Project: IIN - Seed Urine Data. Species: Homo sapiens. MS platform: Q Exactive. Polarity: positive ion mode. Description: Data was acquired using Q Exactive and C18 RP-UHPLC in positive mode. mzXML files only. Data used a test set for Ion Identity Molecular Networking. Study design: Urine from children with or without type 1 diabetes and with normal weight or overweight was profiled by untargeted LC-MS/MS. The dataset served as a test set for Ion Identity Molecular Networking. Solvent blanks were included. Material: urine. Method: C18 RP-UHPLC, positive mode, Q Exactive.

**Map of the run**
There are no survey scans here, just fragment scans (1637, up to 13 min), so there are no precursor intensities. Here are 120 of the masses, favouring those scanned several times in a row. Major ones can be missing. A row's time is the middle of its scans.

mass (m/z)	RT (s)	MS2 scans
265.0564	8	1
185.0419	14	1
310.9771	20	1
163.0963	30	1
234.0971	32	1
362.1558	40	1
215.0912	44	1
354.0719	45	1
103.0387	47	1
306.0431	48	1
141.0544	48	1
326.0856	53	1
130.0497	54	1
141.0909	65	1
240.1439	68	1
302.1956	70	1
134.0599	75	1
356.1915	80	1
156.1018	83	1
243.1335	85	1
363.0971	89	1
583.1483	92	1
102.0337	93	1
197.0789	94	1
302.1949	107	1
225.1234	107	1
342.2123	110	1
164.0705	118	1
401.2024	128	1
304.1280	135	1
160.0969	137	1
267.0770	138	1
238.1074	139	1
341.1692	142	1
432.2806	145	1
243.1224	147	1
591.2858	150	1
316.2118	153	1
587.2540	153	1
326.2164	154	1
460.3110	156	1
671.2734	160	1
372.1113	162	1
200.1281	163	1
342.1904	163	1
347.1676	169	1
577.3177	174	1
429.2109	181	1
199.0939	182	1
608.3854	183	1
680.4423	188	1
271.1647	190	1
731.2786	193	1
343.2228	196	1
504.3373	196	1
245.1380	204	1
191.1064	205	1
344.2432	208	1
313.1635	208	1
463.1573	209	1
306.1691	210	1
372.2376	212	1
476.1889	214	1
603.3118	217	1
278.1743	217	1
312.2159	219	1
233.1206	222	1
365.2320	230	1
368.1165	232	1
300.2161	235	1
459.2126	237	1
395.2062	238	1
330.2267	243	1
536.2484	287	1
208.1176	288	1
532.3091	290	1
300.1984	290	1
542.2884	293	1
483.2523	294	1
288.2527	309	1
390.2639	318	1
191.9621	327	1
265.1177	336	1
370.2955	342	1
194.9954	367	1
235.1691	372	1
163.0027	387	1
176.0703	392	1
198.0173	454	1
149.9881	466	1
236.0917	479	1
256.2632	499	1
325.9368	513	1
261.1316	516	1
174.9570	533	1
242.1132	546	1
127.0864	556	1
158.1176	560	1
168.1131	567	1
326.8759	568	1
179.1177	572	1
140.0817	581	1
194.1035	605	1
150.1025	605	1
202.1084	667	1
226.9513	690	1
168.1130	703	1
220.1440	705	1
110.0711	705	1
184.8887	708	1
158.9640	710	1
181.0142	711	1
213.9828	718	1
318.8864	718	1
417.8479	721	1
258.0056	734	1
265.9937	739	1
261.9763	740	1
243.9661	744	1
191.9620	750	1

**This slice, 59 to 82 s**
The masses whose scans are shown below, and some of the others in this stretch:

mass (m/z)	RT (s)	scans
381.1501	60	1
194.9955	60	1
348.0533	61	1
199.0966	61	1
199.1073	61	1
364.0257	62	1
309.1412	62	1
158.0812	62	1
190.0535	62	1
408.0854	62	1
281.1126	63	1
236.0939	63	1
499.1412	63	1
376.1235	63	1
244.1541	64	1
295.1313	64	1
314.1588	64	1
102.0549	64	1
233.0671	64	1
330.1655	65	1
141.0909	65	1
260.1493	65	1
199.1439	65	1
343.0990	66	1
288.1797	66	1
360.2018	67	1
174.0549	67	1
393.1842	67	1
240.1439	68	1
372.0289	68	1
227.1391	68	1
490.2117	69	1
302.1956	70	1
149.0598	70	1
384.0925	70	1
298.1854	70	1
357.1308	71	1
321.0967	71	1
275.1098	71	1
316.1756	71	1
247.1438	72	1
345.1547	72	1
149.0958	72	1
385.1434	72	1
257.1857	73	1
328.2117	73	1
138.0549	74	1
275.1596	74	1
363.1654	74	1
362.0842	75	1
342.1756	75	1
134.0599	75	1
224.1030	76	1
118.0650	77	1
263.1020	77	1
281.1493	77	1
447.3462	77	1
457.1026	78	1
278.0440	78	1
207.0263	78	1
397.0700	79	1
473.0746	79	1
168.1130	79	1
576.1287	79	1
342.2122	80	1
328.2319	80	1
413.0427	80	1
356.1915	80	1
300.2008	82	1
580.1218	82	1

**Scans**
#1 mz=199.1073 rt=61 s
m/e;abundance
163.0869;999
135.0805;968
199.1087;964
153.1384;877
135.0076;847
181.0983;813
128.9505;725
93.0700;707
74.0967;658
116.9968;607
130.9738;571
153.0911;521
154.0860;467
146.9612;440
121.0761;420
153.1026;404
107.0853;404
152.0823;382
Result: Ion formula probably C9H15N2O3+. This scan alone may not settle the call.

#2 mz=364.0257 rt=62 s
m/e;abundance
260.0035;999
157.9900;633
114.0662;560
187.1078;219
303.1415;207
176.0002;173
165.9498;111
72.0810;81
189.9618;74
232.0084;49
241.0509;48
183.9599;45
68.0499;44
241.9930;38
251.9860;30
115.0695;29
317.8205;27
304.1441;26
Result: Tentative formulas, best first: C11H14N3O7S2+, score 0.29. By mass alone: 114.0662 C4H8N3O+, 72.0810 C4H10N+.

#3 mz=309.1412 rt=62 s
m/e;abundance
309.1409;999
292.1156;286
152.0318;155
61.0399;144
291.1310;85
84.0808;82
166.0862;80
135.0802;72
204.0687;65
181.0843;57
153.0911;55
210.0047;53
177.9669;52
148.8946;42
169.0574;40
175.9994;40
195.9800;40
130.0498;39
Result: Composition C13H22N2NaO5+; not identified further. Likely class: Carboxylic acids and derivatives.
Peaks:
84.0808: C5H10N+
130.0498: C5H8NO3+
135.0802: C9H11O+
152.0318: C5H7NNaO3+
153.0911: C9H13O2+
166.0862: C9H12NO2+
169.0574: C5H10N2NaO3+
181.0843: C8H14NaO3+
291.1310: C13H20N2NaO4+
292.1156: C13H19NNaO5+
309.1409: C13H22N2NaO5+ (precursor)

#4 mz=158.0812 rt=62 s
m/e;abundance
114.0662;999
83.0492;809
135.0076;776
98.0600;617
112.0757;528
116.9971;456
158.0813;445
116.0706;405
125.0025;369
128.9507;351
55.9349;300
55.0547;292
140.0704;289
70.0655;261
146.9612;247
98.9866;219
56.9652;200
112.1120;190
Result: Likely formula C7H11NO3 ([M+H]+, ion C7H12NO3+).

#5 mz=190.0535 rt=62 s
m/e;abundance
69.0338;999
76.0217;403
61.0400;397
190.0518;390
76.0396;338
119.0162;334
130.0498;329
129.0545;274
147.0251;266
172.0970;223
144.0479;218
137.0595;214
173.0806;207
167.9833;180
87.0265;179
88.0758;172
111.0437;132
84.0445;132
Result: Ion formula probably C7H12NO3S+.
Peaks:
69.0338: C4H5O+
76.0217: C2H6NS+
76.0396: C2H6NO2+
84.0445: C4H6NO+
87.0265: C4H7S+
88.0758: C4H10NO+
111.0437: C6H7O2+
119.0162: C4H7O2S+
129.0545: C6H9O3+
130.0498: C5H8NO3+
144.0479: C6H10NOS+
190.0518: C7H12NO3S+ (precursor)

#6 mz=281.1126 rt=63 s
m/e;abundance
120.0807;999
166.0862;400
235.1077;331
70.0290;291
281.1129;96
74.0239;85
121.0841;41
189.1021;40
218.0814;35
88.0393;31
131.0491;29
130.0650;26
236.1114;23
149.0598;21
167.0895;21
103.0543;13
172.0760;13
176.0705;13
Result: [M+H]+ of C13H16N2O5; best candidate, uncertain: beta-aspartyl-phenylalanine, NC(CC(=O)NC(Cc1ccccc1)C(=O)O)C(=O)O.
Possible structures for C13H16N2O5 [M+H]+ (probability):
beta-aspartyl-phenylalanine, NC(CC(=O)NC(Cc1ccccc1)C(=O)O)C(=O)O (0.62)
Asp-Phe, NC(CC(=O)O)C(=O)NC(Cc1ccccc1)C(=O)O (0.05)
something else (0.33)
Peaks:
70.0290: C3H4NO+
74.0239: C2H4NO2+
120.0807: C8H10N+
166.0862: C9H12NO2+
235.1077: C12H15N2O3+
281.1129: C13H17N2O5+ (precursor)

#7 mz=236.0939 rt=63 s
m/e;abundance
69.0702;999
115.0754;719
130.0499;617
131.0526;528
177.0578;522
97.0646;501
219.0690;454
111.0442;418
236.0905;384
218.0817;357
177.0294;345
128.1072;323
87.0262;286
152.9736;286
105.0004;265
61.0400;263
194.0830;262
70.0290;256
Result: Likely formula C9H17NO4S ([M+H]+, ion C9H18NO4S+). Likely class: Carboxylic acids and derivatives.
Possible structures for C9H17NO4S [M+H]+ (probability):
6-(2-amino-2-carboxyethyl)sulfanylhexanoic acid, NC(CSCCCCCC(=O)O)C(=O)O (0.38)
something else (0.62)
Peaks:
69.0702: C5H9+
70.0290: C3H4NO+
87.0262: C4H7S+
97.0646: C6H9O+
105.0004: C3H5O2S+
111.0442: C6H7O2+
115.0754: C6H11O2+
128.1072: C7H14NO+
130.0499: C5H8NO3+
131.0526: C6H11OS+
177.0578: C7H13O3S+
219.0690: C9H15O4S+

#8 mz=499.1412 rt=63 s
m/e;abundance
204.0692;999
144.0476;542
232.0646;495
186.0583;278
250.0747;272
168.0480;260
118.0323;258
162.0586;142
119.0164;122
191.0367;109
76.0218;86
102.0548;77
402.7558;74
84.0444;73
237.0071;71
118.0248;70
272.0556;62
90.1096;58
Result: Composition C18H31N2O10S2+; not identified further. Likely class: Carboxylic acids and derivatives.
Peaks:
76.0218: C2H6NS+
84.0444: C4H6NO+
102.0548: C4H8NO2+
118.0323: C4H8NOS+
119.0164: C4H7O2S+
144.0476: C6H10NOS+
162.0586: C6H12NO2S+
168.0480: C8H10NOS+
186.0583: C8H12NO2S+
191.0367: C7H11O4S+
204.0692: C8H14NO3S+
232.0646: C9H14NO4S+
237.0071: C7H9O7S+
250.0747: C9H16NO5S+

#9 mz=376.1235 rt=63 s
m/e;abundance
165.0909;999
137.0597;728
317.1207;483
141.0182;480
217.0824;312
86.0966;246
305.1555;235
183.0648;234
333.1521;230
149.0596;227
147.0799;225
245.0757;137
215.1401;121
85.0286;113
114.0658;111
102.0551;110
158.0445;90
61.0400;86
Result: Ion formula probably C15H22NO10+.
Peaks:
85.0286: C4H5O2+
137.0597: C8H9O2+
141.0182: C6H5O4+
147.0799: C10H11O+
149.0596: C9H9O2+
158.0445: C6H8NO4+
165.0909: C10H13O2+
183.0648: C9H11O4+

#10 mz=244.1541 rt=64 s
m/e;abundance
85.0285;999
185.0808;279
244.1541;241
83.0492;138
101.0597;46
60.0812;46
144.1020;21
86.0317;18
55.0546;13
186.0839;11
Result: Composition C12H22NO4+; not identified further. Likely class: Fatty Acyls.
Peaks:
60.0812: C3H10N+
83.0492: C5H7O+
85.0285: C4H5O2+
101.0597: C5H9O2+
185.0808: C9H13O4+
244.1541: C12H22NO4+ (precursor)

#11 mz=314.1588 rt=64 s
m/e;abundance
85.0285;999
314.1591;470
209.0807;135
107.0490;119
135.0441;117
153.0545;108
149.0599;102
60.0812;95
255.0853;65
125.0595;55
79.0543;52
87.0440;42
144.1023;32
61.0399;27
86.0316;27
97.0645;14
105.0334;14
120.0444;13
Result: Composition C15H24NO6+; not identified further.
Peaks:
60.0812: C3H10N+
79.0543: C6H7+
85.0285: C4H5O2+
87.0440: C4H7O2+
107.0490: C7H7O+
125.0595: C7H9O2+
135.0441: C8H7O2+
149.0599: C9H9O2+
153.0545: C8H9O3+
209.0807: C11H13O4+
255.0853: C12H15O6+
314.1591: C15H24NO6+ (precursor)

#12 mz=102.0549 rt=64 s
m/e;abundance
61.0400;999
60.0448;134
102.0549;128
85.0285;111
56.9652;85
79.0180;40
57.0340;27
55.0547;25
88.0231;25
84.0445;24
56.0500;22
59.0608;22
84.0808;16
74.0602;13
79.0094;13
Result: Likely formula C4H7NO2 ([M+H]+, ion C4H8NO2+). Some main peaks are unassigned, so the spectrum may be mixed.

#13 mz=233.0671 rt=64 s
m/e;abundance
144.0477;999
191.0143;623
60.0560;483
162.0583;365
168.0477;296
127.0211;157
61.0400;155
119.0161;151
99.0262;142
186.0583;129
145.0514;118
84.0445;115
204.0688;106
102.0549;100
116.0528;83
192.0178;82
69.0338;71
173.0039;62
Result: Ion formula probably C9H14NO4S+. What was isolated is the M+1 isotope of that ion.

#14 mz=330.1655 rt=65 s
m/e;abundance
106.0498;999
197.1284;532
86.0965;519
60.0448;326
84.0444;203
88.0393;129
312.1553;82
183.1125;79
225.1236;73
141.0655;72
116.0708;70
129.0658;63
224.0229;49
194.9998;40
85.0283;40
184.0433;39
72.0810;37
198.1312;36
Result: Composition C14H24N3O6+; not identified further.
Possible structures (probability):
Glu-Leu-Ser, CC(C)CC(NC(=O)C(N)CCC(=O)O)C(=O)NC(CO)C(=O)O as [M+H-H2O]+ (0.12)
CC(C)CC(NC(=O)C1CCC(=O)N1)C(=O)NC(CO)C(=O)O as [M+H]+ (in silico) (0.07)
Glu-Ile-Ser, CCC(C)C(NC(=O)C(N)CCC(=O)O)C(=O)NC(CO)C(=O)O as [M+H-H2O]+ (0.04)
something else (0.77)
Peaks:
60.0448: C2H6NO+
84.0444: C4H6NO+
85.0283: C4H5O2+
86.0965: C5H12N+
88.0393: C3H6NO2+
106.0498: C3H8NO3+
116.0708: C5H10NO2+
129.0658: C5H9N2O2+
141.0655: C6H9N2O2+
183.1125: C9H15N2O2+
197.1284: C10H17N2O2+
225.1236: C11H17N2O3+
312.1553: C14H22N3O5+

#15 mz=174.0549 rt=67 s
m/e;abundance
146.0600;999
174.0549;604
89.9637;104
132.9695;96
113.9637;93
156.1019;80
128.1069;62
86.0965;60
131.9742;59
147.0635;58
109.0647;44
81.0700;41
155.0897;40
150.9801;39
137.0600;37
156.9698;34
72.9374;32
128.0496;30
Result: Likely formula C10H7NO2 ([M+H]+, ion C10H8NO2+).
Possible structures for C10H7NO2 [M+H]+ (probability):
2-quinolinecarboxylic acid, O=C(O)c1ccc2ccccc2n1 (0.21)
something else (0.79)
Peaks:
146.0600: C9H8NO+
174.0549: C10H8NO2+ (precursor)

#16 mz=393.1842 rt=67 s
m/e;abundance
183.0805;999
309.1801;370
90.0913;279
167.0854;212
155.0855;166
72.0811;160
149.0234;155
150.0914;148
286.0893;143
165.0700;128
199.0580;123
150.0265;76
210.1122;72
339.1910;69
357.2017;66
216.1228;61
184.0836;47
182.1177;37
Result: Tentative formulas, best first: C20H29N2O4S+, score 0.25. By mass alone: 155.0855 C12H11+, 150.0914 C9H12NO+, 90.0913 C4H12NO+, 72.0811 C4H10N+.

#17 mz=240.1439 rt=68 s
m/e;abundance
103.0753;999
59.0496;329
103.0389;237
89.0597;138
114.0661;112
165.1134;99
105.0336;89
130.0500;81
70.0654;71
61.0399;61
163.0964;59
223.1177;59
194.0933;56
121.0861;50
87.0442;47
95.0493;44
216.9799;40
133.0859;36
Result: Likely formula C9H18O6 ([M+NH4]+, ion C9H22NO6+).
Peaks:
59.0496: C3H7O+
87.0442: C4H7O2+
89.0597: C4H9O2+
95.0493: C6H7O+
103.0389: C4H7O3+
103.0753: C5H11O2+
105.0336: C7H5O+
121.0861: C5H13O3+
163.0964: C7H15O4+
223.1177: C9H19O6+

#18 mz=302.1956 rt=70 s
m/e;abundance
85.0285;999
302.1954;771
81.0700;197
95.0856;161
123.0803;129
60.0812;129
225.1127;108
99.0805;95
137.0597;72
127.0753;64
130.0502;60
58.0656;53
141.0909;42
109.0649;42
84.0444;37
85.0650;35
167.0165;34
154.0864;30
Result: Lipid: CAR 8:1;O (C15H27NO5, [M+H]+). The places of the oxygens and of any double bond are not determined.
Peaks:
58.0656: C3H8N+
60.0812: C3H10N+
81.0700: C6H9+
85.0285: C4H5O2+
95.0856: C7H11+
99.0805: C6H11O+
109.0649: C7H9O+
123.0803: C8H11O+
127.0753: C7H11O2+
130.0502: C5H8NO3+
137.0597: C8H9O2+
141.0909: C8H13O2+
225.1127: C12H17O4+
302.1954: C15H28NO5+ (precursor)

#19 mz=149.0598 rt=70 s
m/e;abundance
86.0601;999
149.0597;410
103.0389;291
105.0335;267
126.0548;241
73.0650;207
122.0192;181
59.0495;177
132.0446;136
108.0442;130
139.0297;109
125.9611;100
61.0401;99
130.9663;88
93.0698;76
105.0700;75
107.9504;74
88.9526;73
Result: Composition C9H9O2+; not identified further. This scan alone may not settle the call. Some main peaks are unassigned, so the spectrum may be mixed.

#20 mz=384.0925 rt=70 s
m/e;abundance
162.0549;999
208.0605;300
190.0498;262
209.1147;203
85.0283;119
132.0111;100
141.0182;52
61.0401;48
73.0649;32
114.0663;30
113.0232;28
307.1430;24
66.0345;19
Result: Likely formula C16H17NO10 ([M+H]+, ion C16H18NO10+). Likely class: Organooxygen compounds.
Peaks:
85.0283: C4H5O2+
141.0182: C6H5O4+
162.0549: C9H8NO2+
190.0498: C10H8NO3+
208.0605: C10H10NO4+

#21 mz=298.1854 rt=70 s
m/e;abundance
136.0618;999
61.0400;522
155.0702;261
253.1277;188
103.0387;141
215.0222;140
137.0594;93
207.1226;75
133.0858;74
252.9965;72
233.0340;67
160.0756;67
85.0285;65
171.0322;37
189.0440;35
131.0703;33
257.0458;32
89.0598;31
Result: Ion formula probably C12H28NO7+. This spectrum alone may not be enough to confirm it.

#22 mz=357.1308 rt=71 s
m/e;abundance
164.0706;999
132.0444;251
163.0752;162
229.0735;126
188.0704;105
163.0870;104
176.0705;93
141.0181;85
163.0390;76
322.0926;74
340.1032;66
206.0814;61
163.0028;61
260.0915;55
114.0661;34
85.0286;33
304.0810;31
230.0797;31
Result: Likely formula C15H17NO8 ([M+NH4]+, ion C15H21N2O8+).
Possible structures for C15H17NO8 [M+NH4]+ (probability):
6-Hydroxy-5-methoxyindole glucuronide, COc1cc2cc[nH]c2cc1OC1OC(C(=O)O)C(O)C(O)C1O (0.10)
5-Hydroxy-6-methoxyindole glucuronide, COc1cc2[nH]ccc2cc1OC1OC(C(=O)O)C(O)C(O)C1O (0.04)
something else (0.86)
Peaks:
132.0444: C8H6NO+
141.0181: C6H5O4+
163.0390: C9H7O3+
163.0752: C10H11O2+
163.0870: C9H11N2O+
164.0706: C9H10NO2+
176.0705: C10H10NO2+
188.0704: C11H10NO2+
206.0814: C11H12NO3+
229.0735: C13H11NO3+•
260.0915: C14H14NO4+
322.0926: C15H16NO7+
340.1032: C15H18NO8+

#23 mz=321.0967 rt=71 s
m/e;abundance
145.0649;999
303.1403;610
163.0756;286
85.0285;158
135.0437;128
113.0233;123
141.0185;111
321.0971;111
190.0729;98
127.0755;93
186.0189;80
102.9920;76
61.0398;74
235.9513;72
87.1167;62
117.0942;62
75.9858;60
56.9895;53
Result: Likely formula C16H16O7 ([M+H]+, ion C16H17O7+).
Peaks:
85.0285: C4H5O2+
113.0233: C5H5O3+
127.0755: C7H11O2+
135.0437: C8H7O2+
141.0185: C6H5O4+
145.0649: C10H9O+
163.0756: C10H11O2+
321.0971: C16H17O7+ (precursor)

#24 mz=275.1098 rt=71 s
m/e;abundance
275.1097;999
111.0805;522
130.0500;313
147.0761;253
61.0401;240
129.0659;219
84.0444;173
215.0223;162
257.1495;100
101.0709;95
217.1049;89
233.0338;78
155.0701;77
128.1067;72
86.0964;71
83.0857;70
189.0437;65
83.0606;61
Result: By mass alone: 147.0761 C5H11N2O3+, 130.0500 C5H8NO3+, 129.0659 C5H9N2O2+, 111.0805 C7H11O+, 101.0709 C4H9N2O+, 86.0964 C5H12N+, 84.0444 C4H6NO+, 83.0857 C6H11+, 83.0606 C4H7N2+. Possible markers: 84.0444 (glutamate or glutamine fragment).

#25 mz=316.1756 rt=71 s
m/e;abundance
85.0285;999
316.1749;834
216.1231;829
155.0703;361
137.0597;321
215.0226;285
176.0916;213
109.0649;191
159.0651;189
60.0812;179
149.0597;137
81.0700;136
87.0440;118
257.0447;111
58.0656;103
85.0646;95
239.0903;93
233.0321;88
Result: Level 3: CAR 8:2;O2 | C15H25NO6 | [M+H]+. Only the carbons, unsaturation and extra oxygens of the chain are known.
Peaks:
58.0656: C3H8N+
60.0812: C3H10N+
81.0700: C6H9+
85.0285: C4H5O2+
85.0646: C5H9O+
87.0440: C4H7O2+
109.0649: C7H9O+
137.0597: C8H9O2+
149.0597: C9H9O2+
155.0703: C8H11O3+
159.0651: C7H11O4+
176.0916: C7H14NO4+
216.1231: C10H18NO4+
239.0903: C12H15O5+
316.1749: C15H26NO6+ (precursor)

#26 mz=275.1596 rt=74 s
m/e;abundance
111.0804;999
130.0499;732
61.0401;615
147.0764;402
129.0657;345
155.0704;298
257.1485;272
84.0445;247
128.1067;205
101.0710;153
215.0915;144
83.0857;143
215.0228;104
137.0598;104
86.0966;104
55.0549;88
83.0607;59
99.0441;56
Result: Likely formula C12H22N2O5 ([M+H]+, ion C12H23N2O5+). Likely class: Carboxylic acids and derivatives.
Possible structures for C12H22N2O5 [M+H]+ (probability):
N(2)-(3-hydroxy-3-methylhexanoyl)-glutamine, CCCC(C)(O)CC(=O)NC(CCC(N)=O)C(=O)O (0.06)
5-amino-2-(3-hydroxyheptanoylamino)-5-oxopentanoic acid, CCCCC(O)CC(=O)NC(CCC(N)=O)C(=O)O (in silico) (0.04)
something else (0.90)
Peaks:
55.0549: C4H7+
83.0607: C4H7N2+
83.0857: C6H11+
84.0445: C4H6NO+
86.0966: C5H12N+
99.0441: C5H7O2+
101.0710: C4H9N2O+
111.0804: C7H11O+
128.1067: C7H14NO+
129.0657: C5H9N2O2+
130.0499: C5H8NO3+
137.0598: C8H9O2+
147.0764: C5H11N2O3+
155.0704: C8H11O3+
215.0915: C10H15O5+
257.1485: C12H21N2O4+

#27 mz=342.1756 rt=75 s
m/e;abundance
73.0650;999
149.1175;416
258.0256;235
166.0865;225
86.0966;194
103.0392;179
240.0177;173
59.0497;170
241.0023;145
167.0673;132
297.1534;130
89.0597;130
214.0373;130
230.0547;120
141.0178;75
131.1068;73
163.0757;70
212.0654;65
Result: Ion formula probably C13H28NO9+.
Peaks:
59.0497: C3H7O+
73.0650: C4H9O+
89.0597: C4H9O2+
103.0392: C4H7O3+
131.1068: C7H15O2+
141.0178: C6H5O4+
149.1175: C7H17O3+
163.0757: C10H11O2+
166.0865: C9H12NO2+
297.1534: C12H25O8+

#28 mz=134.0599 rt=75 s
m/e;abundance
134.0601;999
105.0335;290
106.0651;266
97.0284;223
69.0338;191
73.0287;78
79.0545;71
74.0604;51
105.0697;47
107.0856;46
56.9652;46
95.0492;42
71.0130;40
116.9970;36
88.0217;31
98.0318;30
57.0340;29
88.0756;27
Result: Likely formula C8H7NO ([M+H]+, ion C8H8NO+).
Possible structures for C8H7NO [M+H]+ (probability):
2-Oxindole, O=C1Cc2ccccc2N1 (0.19)
3-hydroxyindole, Oc1c[nH]c2ccccc12 (0.13)
Mandelonitrile, N#CC(O)c1ccccc1 (0.07)
5-hydroxyindole, Oc1ccc2[nH]ccc2c1 (0.03)
something else (0.58)
Peaks:
57.0340: C3H5O+
69.0338: C4H5O+
79.0545: C6H7+
95.0492: C6H7O+
105.0335: C7H5O+
106.0651: C7H8N+
134.0601: C8H8NO+ (precursor)

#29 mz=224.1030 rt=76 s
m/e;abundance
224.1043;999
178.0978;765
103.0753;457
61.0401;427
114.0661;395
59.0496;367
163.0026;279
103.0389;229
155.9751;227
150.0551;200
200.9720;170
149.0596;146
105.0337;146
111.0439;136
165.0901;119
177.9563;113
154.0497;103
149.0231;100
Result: Ion formula probably C10H14N3O3+. Likely class: Carboxylic acids and derivatives.
Peaks:
59.0496: C3H7O+
103.0389: C4H7O3+
103.0753: C5H11O2+
105.0337: C7H5O+
111.0439: C6H7O2+
114.0661: C4H8N3O+
149.0231: C8H5O3+
149.0596: C9H9O2+
150.0551: C8H8NO2+
154.0497: C7H8NO3+
178.0978: C9H12N3O+
224.1043: C10H14N3O3+ (precursor)

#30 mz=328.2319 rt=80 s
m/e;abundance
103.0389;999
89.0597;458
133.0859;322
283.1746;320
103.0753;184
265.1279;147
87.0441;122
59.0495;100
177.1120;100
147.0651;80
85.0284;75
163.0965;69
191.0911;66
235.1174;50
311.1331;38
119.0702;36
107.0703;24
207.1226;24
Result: Likely formula C14H30O7 ([M+NH4]+, ion C14H34NO7+). Likely class: Organooxygen compounds.
Peaks:
59.0495: C3H7O+
85.0284: C4H5O2+
87.0441: C4H7O2+
89.0597: C4H9O2+
103.0389: C4H7O3+
103.0753: C5H11O2+
133.0859: C6H13O3+
147.0651: C6H11O4+
163.0965: C7H15O4+
177.1120: C8H17O4+
283.1746: C12H27O7+

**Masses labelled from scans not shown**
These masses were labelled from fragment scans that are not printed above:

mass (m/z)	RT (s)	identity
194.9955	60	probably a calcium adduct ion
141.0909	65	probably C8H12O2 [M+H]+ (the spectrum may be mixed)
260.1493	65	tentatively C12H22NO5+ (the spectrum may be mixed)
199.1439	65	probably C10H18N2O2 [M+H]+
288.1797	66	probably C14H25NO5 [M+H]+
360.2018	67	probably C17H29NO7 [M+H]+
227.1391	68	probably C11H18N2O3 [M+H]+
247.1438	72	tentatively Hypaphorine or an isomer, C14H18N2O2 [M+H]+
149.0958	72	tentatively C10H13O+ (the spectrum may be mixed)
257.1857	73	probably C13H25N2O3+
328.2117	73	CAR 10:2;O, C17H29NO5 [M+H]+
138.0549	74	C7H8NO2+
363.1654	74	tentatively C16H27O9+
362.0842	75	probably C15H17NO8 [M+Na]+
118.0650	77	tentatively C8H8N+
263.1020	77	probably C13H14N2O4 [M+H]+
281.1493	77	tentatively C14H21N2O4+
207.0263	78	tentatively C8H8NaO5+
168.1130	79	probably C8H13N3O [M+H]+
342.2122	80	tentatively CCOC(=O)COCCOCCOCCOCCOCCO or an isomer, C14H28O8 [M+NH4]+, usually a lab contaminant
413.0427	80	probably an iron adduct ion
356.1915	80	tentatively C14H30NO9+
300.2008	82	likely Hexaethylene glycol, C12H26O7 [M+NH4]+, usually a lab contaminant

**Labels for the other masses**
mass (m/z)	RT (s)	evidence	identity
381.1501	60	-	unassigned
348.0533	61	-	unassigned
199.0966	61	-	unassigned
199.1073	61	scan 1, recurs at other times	tentatively C9H15N2O3+ (perhaps background, or a peak's tail)
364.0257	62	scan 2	unassigned
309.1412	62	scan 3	C13H22N2NaO5+
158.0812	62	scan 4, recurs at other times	probably C7H11NO3 [M+H]+ (perhaps background, or a peak's tail)
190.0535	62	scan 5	tentatively C7H12NO3S+
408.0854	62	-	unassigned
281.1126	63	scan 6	tentatively beta-aspartyl-phenylalanine, C13H16N2O5 [M+H]+
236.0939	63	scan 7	probably C9H17NO4S [M+H]+
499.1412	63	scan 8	C18H31N2O10S2+
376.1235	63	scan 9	tentatively C15H22NO10+
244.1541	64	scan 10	C12H22NO4+
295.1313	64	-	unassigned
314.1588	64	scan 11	C15H24NO6+
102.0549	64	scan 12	probably C4H7NO2 [M+H]+ (the spectrum may be mixed)
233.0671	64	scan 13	perhaps an isotope peak of C9H14NO4S+
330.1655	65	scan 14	C14H24N3O6+
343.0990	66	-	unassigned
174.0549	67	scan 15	probably C10H7NO2 [M+H]+
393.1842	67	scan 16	unassigned
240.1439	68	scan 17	probably C9H18O6 [M+NH4]+
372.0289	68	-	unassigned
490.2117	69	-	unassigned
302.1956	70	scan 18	CAR 8:1;O, C15H27NO5 [M+H]+
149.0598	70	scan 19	probably C9H9O2+ (the spectrum may be mixed)
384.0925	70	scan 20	probably C16H17NO10 [M+H]+
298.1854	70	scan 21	tentatively C12H28NO7+
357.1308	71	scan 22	probably C15H17NO8 [M+NH4]+
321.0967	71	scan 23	probably C16H16O7 [M+H]+
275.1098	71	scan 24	unassigned
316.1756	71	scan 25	CAR 8:2;O2, C15H25NO6 [M+H]+
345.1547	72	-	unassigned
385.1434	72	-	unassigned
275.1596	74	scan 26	probably C12H22N2O5 [M+H]+
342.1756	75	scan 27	tentatively C13H28NO9+
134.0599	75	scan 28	probably C8H7NO [M+H]+
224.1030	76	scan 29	tentatively C10H14N3O3+
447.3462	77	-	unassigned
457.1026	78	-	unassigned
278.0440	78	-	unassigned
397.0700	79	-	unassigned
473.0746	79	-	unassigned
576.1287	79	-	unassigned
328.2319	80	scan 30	probably C14H30O7 [M+NH4]+
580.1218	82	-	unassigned